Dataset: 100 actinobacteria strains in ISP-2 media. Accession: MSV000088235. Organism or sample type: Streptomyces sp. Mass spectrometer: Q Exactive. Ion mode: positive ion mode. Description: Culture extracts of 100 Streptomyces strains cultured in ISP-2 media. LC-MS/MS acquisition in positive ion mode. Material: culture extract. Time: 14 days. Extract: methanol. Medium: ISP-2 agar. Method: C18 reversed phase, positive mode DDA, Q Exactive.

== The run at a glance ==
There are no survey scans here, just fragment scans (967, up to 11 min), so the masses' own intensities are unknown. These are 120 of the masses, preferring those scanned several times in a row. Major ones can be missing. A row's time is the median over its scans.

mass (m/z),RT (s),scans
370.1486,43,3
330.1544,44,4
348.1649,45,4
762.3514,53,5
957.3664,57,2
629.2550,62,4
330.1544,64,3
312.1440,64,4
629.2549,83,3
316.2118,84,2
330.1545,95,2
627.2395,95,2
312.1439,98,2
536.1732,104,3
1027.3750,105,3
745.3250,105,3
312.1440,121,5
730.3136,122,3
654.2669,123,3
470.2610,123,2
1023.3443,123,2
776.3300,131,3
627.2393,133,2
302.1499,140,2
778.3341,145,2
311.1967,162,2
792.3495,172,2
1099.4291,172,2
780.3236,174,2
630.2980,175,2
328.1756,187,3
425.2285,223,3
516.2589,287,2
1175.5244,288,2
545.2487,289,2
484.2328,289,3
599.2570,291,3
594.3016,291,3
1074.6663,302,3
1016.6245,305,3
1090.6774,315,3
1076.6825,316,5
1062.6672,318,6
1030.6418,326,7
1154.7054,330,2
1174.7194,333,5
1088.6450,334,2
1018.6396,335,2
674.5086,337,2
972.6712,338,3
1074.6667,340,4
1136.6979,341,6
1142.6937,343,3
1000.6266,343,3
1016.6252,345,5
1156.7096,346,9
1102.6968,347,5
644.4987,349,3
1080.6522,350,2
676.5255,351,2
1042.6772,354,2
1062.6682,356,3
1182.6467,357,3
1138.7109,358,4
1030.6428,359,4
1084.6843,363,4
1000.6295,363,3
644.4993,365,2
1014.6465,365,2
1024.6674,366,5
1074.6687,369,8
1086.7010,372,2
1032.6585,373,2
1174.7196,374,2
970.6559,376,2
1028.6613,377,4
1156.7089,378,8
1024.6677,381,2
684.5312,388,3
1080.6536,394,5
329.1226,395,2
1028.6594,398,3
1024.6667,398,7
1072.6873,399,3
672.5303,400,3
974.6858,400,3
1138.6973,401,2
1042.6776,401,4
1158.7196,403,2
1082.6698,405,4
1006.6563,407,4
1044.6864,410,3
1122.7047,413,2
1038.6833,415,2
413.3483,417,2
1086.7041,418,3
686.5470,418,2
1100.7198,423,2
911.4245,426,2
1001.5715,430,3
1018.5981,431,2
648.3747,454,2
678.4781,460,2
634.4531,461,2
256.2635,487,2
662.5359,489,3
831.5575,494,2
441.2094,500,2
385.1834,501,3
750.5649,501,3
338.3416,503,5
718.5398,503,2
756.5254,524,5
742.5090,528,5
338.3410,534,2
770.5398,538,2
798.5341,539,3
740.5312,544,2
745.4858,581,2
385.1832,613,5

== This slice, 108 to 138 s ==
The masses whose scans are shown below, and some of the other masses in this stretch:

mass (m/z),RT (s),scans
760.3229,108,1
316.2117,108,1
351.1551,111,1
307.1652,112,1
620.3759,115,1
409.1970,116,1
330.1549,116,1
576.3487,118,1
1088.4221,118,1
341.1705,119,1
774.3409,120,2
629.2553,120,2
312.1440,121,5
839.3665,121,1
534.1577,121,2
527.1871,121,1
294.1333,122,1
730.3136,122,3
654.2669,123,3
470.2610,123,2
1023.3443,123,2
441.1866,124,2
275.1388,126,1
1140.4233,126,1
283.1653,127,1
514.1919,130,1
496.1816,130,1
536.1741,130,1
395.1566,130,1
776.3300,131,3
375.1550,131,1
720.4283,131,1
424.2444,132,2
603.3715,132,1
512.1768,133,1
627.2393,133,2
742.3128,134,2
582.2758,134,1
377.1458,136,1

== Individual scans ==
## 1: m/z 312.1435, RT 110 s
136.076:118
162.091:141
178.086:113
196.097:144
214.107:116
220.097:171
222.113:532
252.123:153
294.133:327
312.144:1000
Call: Likely formula C15H21NO6 ([M+H]+, ion C15H22NO6+).
Peak formulas, by exact mass:
m/z 312.144 C15H22NO6+ precursor
m/z 294.133 C15H20NO5+ loss of H2O
m/z 252.123 C13H18NO4+ loss of C2H4O2
m/z 222.113 C12H16NO3+ loss of C3H6O3
m/z 220.097 C12H14NO3+ loss of C3H8O3
m/z 214.107 C10H16NO4+ loss of C5H6O2
m/z 196.097 C10H14NO3+
m/z 178.086 C10H12NO2+
m/z 162.091 C10H12NO+
m/z 136.076 C8H10NO+

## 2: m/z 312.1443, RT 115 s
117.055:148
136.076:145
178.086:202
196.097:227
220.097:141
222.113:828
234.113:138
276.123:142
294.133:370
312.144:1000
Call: The ion is C15H22NO6+.
Peak formulas, by exact mass:
m/z 312.144 C15H22NO6+ precursor
m/z 294.133 C15H20NO5+ loss of H2O
m/z 276.123 C15H18NO4+ loss of 2 H2O
m/z 234.113 C13H16NO3+ loss of C2H6O3
m/z 222.113 C12H16NO3+ loss of C3H6O3
m/z 220.097 C12H14NO3+ loss of C3H8O3
m/z 196.097 C10H14NO3+
m/z 178.086 C10H12NO2+
m/z 136.076 C8H10NO+
m/z 117.055 C5H9O3+

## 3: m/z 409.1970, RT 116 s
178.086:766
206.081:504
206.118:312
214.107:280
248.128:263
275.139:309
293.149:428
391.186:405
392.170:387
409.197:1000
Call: Likely formula C20H28N2O7 ([M+H]+, ion C20H29N2O7+).
Peak formulas, by exact mass:
m/z 409.197 C20H29N2O7+ precursor
m/z 392.170 C20H26NO7+ loss of NH3
m/z 391.186 C20H27N2O6+ loss of H2O
m/z 293.149 C15H21N2O4+
m/z 275.139 C15H19N2O3+
m/z 248.128 C14H18NO3+
m/z 214.107 C10H16NO4+
m/z 206.118 C12H16NO2+
m/z 206.081 C11H12NO3+
m/z 178.086 C10H12NO2+

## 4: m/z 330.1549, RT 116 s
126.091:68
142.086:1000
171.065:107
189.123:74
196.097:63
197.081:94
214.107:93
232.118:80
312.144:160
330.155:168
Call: Ion formula probably C15H24NO7+.
Peak formulas, by exact mass:
m/z 330.155 C15H24NO7+ precursor
m/z 312.144 C15H22NO6+ loss of H2O
m/z 232.118 C10H18NO5+ loss of C5H6O2
m/z 214.107 C10H16NO4+
m/z 197.081 C10H13O4+
m/z 196.097 C10H14NO3+
m/z 171.065 C8H11O4+
m/z 142.086 C7H12NO2+
m/z 126.091 C7H12NO+

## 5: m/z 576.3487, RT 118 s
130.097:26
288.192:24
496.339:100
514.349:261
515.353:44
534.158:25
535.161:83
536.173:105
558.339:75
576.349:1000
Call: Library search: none. No confident formula. Precursor loses H2O to 558.339. By mass alone: 130.097 C5H12N3O+.

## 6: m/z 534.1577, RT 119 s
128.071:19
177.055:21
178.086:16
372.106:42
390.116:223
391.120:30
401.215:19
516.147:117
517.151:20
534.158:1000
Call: [M+Na]+ of C23H29NO12; a weak lead is Hygromycin A, CC(=O)C1OC(Oc2ccc(C=C(C)C(=O)NC3C(O)C(O)C4OCOC4C3O)cc2O)C(O)C1O or something close to it.
Peak formulas, by exact mass:
m/z 534.158 C23H29NNaO12+ precursor
m/z 516.147 C23H27NNaO11+ loss of H2O
m/z 390.116 C17H21NNaO8+
m/z 372.106 C17H19NNaO7+
m/z 178.086 C10H12NO2+
m/z 177.055 C10H9O3+
m/z 128.071 C6H10NO2+

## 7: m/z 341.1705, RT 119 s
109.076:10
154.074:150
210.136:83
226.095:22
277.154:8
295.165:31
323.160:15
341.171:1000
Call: Likely formula C16H24N2O6 ([M+H]+, ion C16H25N2O6+). Likely class: Carboxylic acids and derivatives.
Peak formulas, by exact mass:
m/z 341.171 C16H25N2O6+ precursor
m/z 323.160 C16H23N2O5+ loss of H2O
m/z 295.165 C15H23N2O4+ loss of CH2O2
m/z 277.154 C15H21N2O3+ loss of CH2O2 + H2O
m/z 226.095 C10H14N2O4+•
m/z 210.136 C11H18N2O2+•
m/z 154.074 C7H10N2O2+•
m/z 109.076 C6H9N2+

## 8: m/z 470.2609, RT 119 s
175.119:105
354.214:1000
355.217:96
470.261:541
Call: Ion formula probably C21H36N5O7+. This ion alone may not settle the call.
Peak formulas, by exact mass:
m/z 470.261 C21H36N5O7+ precursor
m/z 354.214 C16H28N5O4+
m/z 175.119 C6H15N4O2+

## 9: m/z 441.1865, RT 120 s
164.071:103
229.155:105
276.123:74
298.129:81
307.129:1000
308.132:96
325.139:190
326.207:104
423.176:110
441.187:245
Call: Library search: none. Candidate ion formulas, none certain: C20H29N2O9+ 0.77; C21H33N2O4S2+ 0.16. Top candidate: [M+H]+ of C20H28N2O9. Under C20H29N2O9+: fragment formulas: 423.176 C20H27N2O8+, 325.139 C15H21N2O6+, 307.129 C15H19N2O5+, 298.129 C14H20NO6+, 276.123 C15H18NO4+, 229.155 C11H21N2O3+, 164.071 C9H10NO2+. Precursor loses H2O to 423.176.

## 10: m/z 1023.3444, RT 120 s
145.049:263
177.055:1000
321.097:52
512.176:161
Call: The ion is C46H59N2O24+.
Peak formulas, by exact mass:
m/z 512.176 C23H30NO12+
m/z 321.097 C16H17O7+
m/z 177.055 C10H9O3+
m/z 145.049 C6H9O4+

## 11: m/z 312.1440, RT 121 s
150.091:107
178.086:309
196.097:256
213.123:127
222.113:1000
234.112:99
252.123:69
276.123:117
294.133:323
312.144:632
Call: Likely formula C15H21NO6 ([M+H]+, ion C15H22NO6+).
Peak formulas, by exact mass:
m/z 312.144 C15H22NO6+ precursor
m/z 294.133 C15H20NO5+ loss of H2O
m/z 276.123 C15H18NO4+ loss of 2 H2O
m/z 252.123 C13H18NO4+ loss of C2H4O2
m/z 234.112 C13H16NO3+ loss of C2H6O3
m/z 222.113 C12H16NO3+ loss of C3H6O3
m/z 196.097 C10H14NO3+
m/z 178.086 C10H12NO2+
m/z 150.091 C9H12NO+

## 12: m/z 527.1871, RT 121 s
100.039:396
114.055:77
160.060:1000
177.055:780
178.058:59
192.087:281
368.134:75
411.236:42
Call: Likely formula C23H30N2O12 ([M+H]+, ion C23H31N2O12+).
Candidates for C23H30N2O12 [M+H]+, with the chance of each:
0.47 CC(=Cc1ccc(OC2OC(C(C)=NO)C(O)C2O)c(O)c1)C(=O)NC1C(O)C(O)C2OCOC2C1O
0.53 none of these
Peak formulas, by exact mass:
m/z 368.134 C17H22NO8+
m/z 192.087 C7H14NO5+
m/z 177.055 C10H9O3+
m/z 160.060 C6H10NO4+
m/z 114.055 C5H8NO2+
m/z 100.039 C4H6NO2+

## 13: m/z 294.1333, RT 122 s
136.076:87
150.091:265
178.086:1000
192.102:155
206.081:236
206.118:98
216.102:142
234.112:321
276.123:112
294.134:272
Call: This mass peaks at the same time as that of scan 1, and together they fit one molecule, C15H21NO6, as [M+H]+ there and [M+H-H2O]+ here. That would make the ion C15H20NO5+.
Peak formulas, by exact mass:
m/z 294.134 C15H20NO5+ precursor
m/z 276.123 C15H18NO4+ loss of H2O
m/z 234.112 C13H16NO3+ loss of C2H4O2
m/z 216.102 C13H14NO2+ loss of C2H6O3
m/z 206.118 C12H16NO2+ loss of C3H4O3
m/z 206.081 C11H12NO3+ loss of C4H8O2
m/z 192.102 C11H14NO2+
m/z 178.086 C10H12NO2+
m/z 150.091 C9H12NO+
m/z 136.076 C8H10NO+

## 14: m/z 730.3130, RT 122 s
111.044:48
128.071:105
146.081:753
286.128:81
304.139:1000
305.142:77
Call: The ion is best explained as C30H52NO19+.
Peak formulas, by exact mass:
m/z 304.139 C13H22NO7+
m/z 286.128 C13H20NO6+
m/z 111.044 C6H7O2+

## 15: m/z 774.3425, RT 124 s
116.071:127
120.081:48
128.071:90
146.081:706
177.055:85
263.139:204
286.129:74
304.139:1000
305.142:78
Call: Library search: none. No confident formula. By mass alone: 146.081 C6H12NO3+, 116.071 C5H10NO2+.

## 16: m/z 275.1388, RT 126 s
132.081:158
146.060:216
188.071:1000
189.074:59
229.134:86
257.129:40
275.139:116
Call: [M+H]+ of C15H18N2O3; a weak lead is 3-(1H-indol-3-yl)-2-(2-methylpropanamido)propanoic acid, CC(C)C(=O)NC(Cc1c[nH]c2ccccc12)C(=O)O or something close to it. Likely class: Indoles and derivatives.
Peak formulas, by exact mass:
m/z 275.139 C15H19N2O3+ precursor
m/z 257.129 C15H17N2O2+ loss of H2O
m/z 229.134 C14H17N2O+ loss of CH2O2
m/z 188.071 C11H10NO2+ loss of C4H9NO
m/z 146.060 C9H8NO+
m/z 132.081 C9H10N+

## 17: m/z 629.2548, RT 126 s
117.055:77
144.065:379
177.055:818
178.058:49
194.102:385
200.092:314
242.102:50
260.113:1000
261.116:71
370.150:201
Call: Ion formula probably C28H41N2O14+.
Peak formulas, by exact mass:
m/z 370.150 C17H24NO8+
m/z 260.113 C11H18NO6+
m/z 242.102 C11H16NO5+
m/z 200.092 C9H14NO4+
m/z 194.102 C7H16NO5+
m/z 177.055 C10H9O3+
m/z 144.065 C6H10NO3+
m/z 117.055 C5H9O3+

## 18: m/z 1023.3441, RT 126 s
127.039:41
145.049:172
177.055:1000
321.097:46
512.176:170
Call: The ion is C46H59N2O24+.
Peak formulas, by exact mass:
m/z 512.176 C23H30NO12+
m/z 321.097 C16H17O7+
m/z 177.055 C10H9O3+
m/z 145.049 C6H9O4+
m/z 127.039 C6H7O3+

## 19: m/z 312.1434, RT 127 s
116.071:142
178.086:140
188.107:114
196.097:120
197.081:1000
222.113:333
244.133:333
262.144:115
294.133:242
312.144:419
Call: Likely formula C15H21NO6 ([M+H]+, ion C15H22NO6+).
Peak formulas, by exact mass:
m/z 312.144 C15H22NO6+ precursor
m/z 294.133 C15H20NO5+ loss of H2O
m/z 222.113 C12H16NO3+ loss of C3H6O3
m/z 197.081 C10H13O4+
m/z 196.097 C10H14NO3+
m/z 188.107 C12H14NO+
m/z 178.086 C10H12NO2+
m/z 116.071 C5H10NO2+

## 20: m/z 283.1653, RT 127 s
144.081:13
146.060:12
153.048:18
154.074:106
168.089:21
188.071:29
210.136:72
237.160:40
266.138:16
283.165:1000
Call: Likely formula C14H22N2O4 ([M+H]+, ion C14H23N2O4+).
Peak formulas, by exact mass:
m/z 283.165 C14H23N2O4+ precursor
m/z 266.138 C14H20NO4+ loss of NH3
m/z 237.160 C13H21N2O2+ loss of CH2O2
m/z 210.136 C11H18N2O2+•
m/z 188.071 C11H10NO2+
m/z 168.089 C8H12N2O2+•
m/z 154.074 C7H10N2O2+•
m/z 146.060 C9H8NO+
m/z 144.081 C10H10N+

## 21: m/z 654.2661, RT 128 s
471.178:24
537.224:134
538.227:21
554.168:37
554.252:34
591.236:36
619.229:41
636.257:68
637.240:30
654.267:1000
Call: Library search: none. Candidate ion formulas, none certain: C33H40N3O11+ 0.49; C34H44N3O6S2+ 0.14. Precursor loses NH3 to 637.240, H2O to 636.257, H2O + NH3 to 619.229.

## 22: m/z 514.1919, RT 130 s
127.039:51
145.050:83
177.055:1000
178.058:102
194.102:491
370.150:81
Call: The ion is C23H32NO12+.
Peak formulas, by exact mass:
m/z 370.150 C17H24NO8+
m/z 194.102 C7H16NO5+
m/z 177.055 C10H9O3+
m/z 145.050 C6H9O4+
m/z 127.039 C6H7O3+

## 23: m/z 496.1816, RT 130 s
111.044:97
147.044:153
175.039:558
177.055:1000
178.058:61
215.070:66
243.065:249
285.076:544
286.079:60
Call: Ion formula probably C23H30NO11+.
Peak formulas, by exact mass:
m/z 285.076 C16H13O5+
m/z 243.065 C14H11O4+
m/z 215.070 C13H11O3+
m/z 177.055 C10H9O3+
m/z 175.039 C10H7O3+
m/z 147.044 C9H7O2+
m/z 111.044 C6H7O2+

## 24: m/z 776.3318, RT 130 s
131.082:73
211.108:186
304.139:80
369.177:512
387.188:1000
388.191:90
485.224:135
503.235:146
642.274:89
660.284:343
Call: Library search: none. No confident formula. By mass alone: 131.082 C5H11N2O2+.

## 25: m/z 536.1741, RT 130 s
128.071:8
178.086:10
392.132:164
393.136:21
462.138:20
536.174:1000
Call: Likely formula C23H31NO12 ([M+Na]+, ion C23H31NNaO12+).
Candidates for C23H31NO12 [M+Na]+, with the chance of each:
0.43 Methoxyhygromycin A, COC1C(O)C(O)C(NC(=O)C(C)=Cc2ccc(OC3OC(C(C)=O)C(O)C3O)c(O)c2)C(O)C1O
0.04 CC(=O)C1OC(Oc2ccc(CC(C)C(=O)NC3C(O)C(O)C4OCOC4C3O)cc2O)C(O)C1O (in silico)
0.53 none of these
Peak formulas, by exact mass:
m/z 536.174 C23H31NNaO12+ precursor
m/z 392.132 C17H23NNaO8+
m/z 178.086 C10H12NO2+
m/z 128.071 C6H10NO2+

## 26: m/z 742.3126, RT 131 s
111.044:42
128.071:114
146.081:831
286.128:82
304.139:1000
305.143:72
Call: Precursor ion composition C31H52NO19+; no structure assigned.
Peak formulas, by exact mass:
m/z 304.139 C13H22NO7+
m/z 286.128 C13H20NO6+
m/z 111.044 C6H7O2+

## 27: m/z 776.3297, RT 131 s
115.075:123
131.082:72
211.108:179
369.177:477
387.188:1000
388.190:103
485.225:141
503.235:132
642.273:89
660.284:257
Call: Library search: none. No confident formula. By mass alone: 131.082 C5H11N2O2+, 115.075 C6H11O2+.

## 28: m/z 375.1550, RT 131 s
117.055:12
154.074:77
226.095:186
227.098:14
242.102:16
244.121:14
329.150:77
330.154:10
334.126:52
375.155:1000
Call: Ion formula probably C19H23N2O6+.
Peak formulas, by exact mass:
m/z 375.155 C19H23N2O6+ precursor
m/z 329.150 C18H21N2O4+ loss of CH2O2
m/z 242.102 C11H16NO5+
m/z 226.095 C10H14N2O4+•
m/z 154.074 C7H10N2O2+•
m/z 117.055 C5H9O3+

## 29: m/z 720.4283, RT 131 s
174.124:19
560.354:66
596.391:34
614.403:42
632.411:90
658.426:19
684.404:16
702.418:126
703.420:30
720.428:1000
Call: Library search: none. No confident formula. Precursor loses H2O to 702.418.

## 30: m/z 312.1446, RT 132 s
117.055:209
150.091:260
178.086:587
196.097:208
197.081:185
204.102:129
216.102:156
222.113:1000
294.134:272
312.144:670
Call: Likely formula C15H21NO6 ([M+H]+, ion C15H22NO6+).
Peak formulas, by exact mass:
m/z 312.144 C15H22NO6+ precursor
m/z 294.134 C15H20NO5+ loss of H2O
m/z 222.113 C12H16NO3+ loss of C3H6O3
m/z 216.102 C13H14NO2+
m/z 204.102 C12H14NO2+
m/z 197.081 C10H13O4+
m/z 196.097 C10H14NO3+
m/z 178.086 C10H12NO2+
m/z 150.091 C9H12NO+
m/z 117.055 C5H9O3+

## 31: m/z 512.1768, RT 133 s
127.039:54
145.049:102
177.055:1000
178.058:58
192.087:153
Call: The ion is C23H30NO12+.
Peak formulas, by exact mass:
m/z 192.087 C7H14NO5+
m/z 177.055 C10H9O3+
m/z 145.049 C6H9O4+
m/z 127.039 C6H7O3+

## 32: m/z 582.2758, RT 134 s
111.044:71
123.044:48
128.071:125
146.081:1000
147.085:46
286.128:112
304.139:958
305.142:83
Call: Precursor ion composition C25H44NO14+; no structure assigned.
Peak formulas, by exact mass:
m/z 304.139 C13H22NO7+
m/z 286.128 C13H20NO6+
m/z 123.044 C7H7O2+
m/z 111.044 C6H7O2+

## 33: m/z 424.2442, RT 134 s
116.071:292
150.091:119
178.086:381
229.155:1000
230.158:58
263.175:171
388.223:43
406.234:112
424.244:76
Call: Likely formula C21H33N3O6 ([M+H]+, ion C21H34N3O6+).
Peak formulas, by exact mass:
m/z 424.244 C21H34N3O6+ precursor
m/z 406.234 C21H32N3O5+ loss of H2O
m/z 388.223 C21H30N3O4+ loss of 2 H2O
m/z 263.175 C15H23N2O2+
m/z 229.155 C11H21N2O3+
m/z 178.086 C10H12NO2+
m/z 150.091 C9H12NO+
m/z 116.071 C5H10NO2+

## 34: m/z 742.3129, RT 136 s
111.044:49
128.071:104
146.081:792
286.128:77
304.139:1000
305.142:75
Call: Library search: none. Candidate ion formulas, none certain: C31H52NO19+ 0.90. Under C31H52NO19+: fragments: 304.139 C13H22NO7+, 286.128 C13H20NO6+, 111.044 C6H7O2+.

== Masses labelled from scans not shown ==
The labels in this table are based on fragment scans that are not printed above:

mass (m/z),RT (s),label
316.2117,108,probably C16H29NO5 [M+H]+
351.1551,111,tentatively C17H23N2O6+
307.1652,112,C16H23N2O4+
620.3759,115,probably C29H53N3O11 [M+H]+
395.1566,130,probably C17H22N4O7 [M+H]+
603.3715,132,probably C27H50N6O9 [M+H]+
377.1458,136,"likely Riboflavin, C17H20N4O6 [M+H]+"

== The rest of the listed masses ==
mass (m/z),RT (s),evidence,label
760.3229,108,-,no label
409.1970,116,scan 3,probably C20H28N2O7 [M+H]+
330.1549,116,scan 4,tentatively C15H24NO7+
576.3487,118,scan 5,no label
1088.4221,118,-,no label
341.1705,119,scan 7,probably C16H24N2O6 [M+H]+
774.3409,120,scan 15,no label
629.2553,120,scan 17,tentatively C28H41N2O14+
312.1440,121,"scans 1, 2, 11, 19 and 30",probably C15H21NO6 [M+H]+
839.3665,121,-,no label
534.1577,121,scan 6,"tentatively Hygromycin A or an isomer, C23H29NO12 [M+Na]+"
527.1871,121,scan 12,probably C23H30N2O12 [M+H]+
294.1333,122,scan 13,C15H20NO5+
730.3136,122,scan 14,C30H52NO19+
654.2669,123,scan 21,no label
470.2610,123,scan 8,tentatively C21H36N5O7+
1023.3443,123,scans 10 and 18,C46H59N2O24+
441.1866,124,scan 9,no label
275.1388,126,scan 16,"tentatively 3-(1H-indol-3-yl)-2-(2-methylpropanamido)propanoic acid or an isomer, C15H18N2O3 [M+H]+"
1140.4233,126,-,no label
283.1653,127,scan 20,probably C14H22N2O4 [M+H]+
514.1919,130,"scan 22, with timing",probably [M+H]+ of the molecule that gives 536.1741 (C23H31NO12)
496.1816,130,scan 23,tentatively C23H30NO11+
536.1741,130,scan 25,probably C23H31NO12 [M+Na]+
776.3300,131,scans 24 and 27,no label
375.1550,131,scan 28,tentatively C19H23N2O6+
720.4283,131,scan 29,no label
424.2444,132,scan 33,probably C21H33N3O6 [M+H]+
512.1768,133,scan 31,C23H30NO12+
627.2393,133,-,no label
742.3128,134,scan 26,C31H52NO19+
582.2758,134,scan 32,C25H44NO14+

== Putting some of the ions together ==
- At 130 s, 2 masses probably come from one molecule, C23H31NO12: 536.1741 [M+Na]+ and 514.1919 [M+H]+.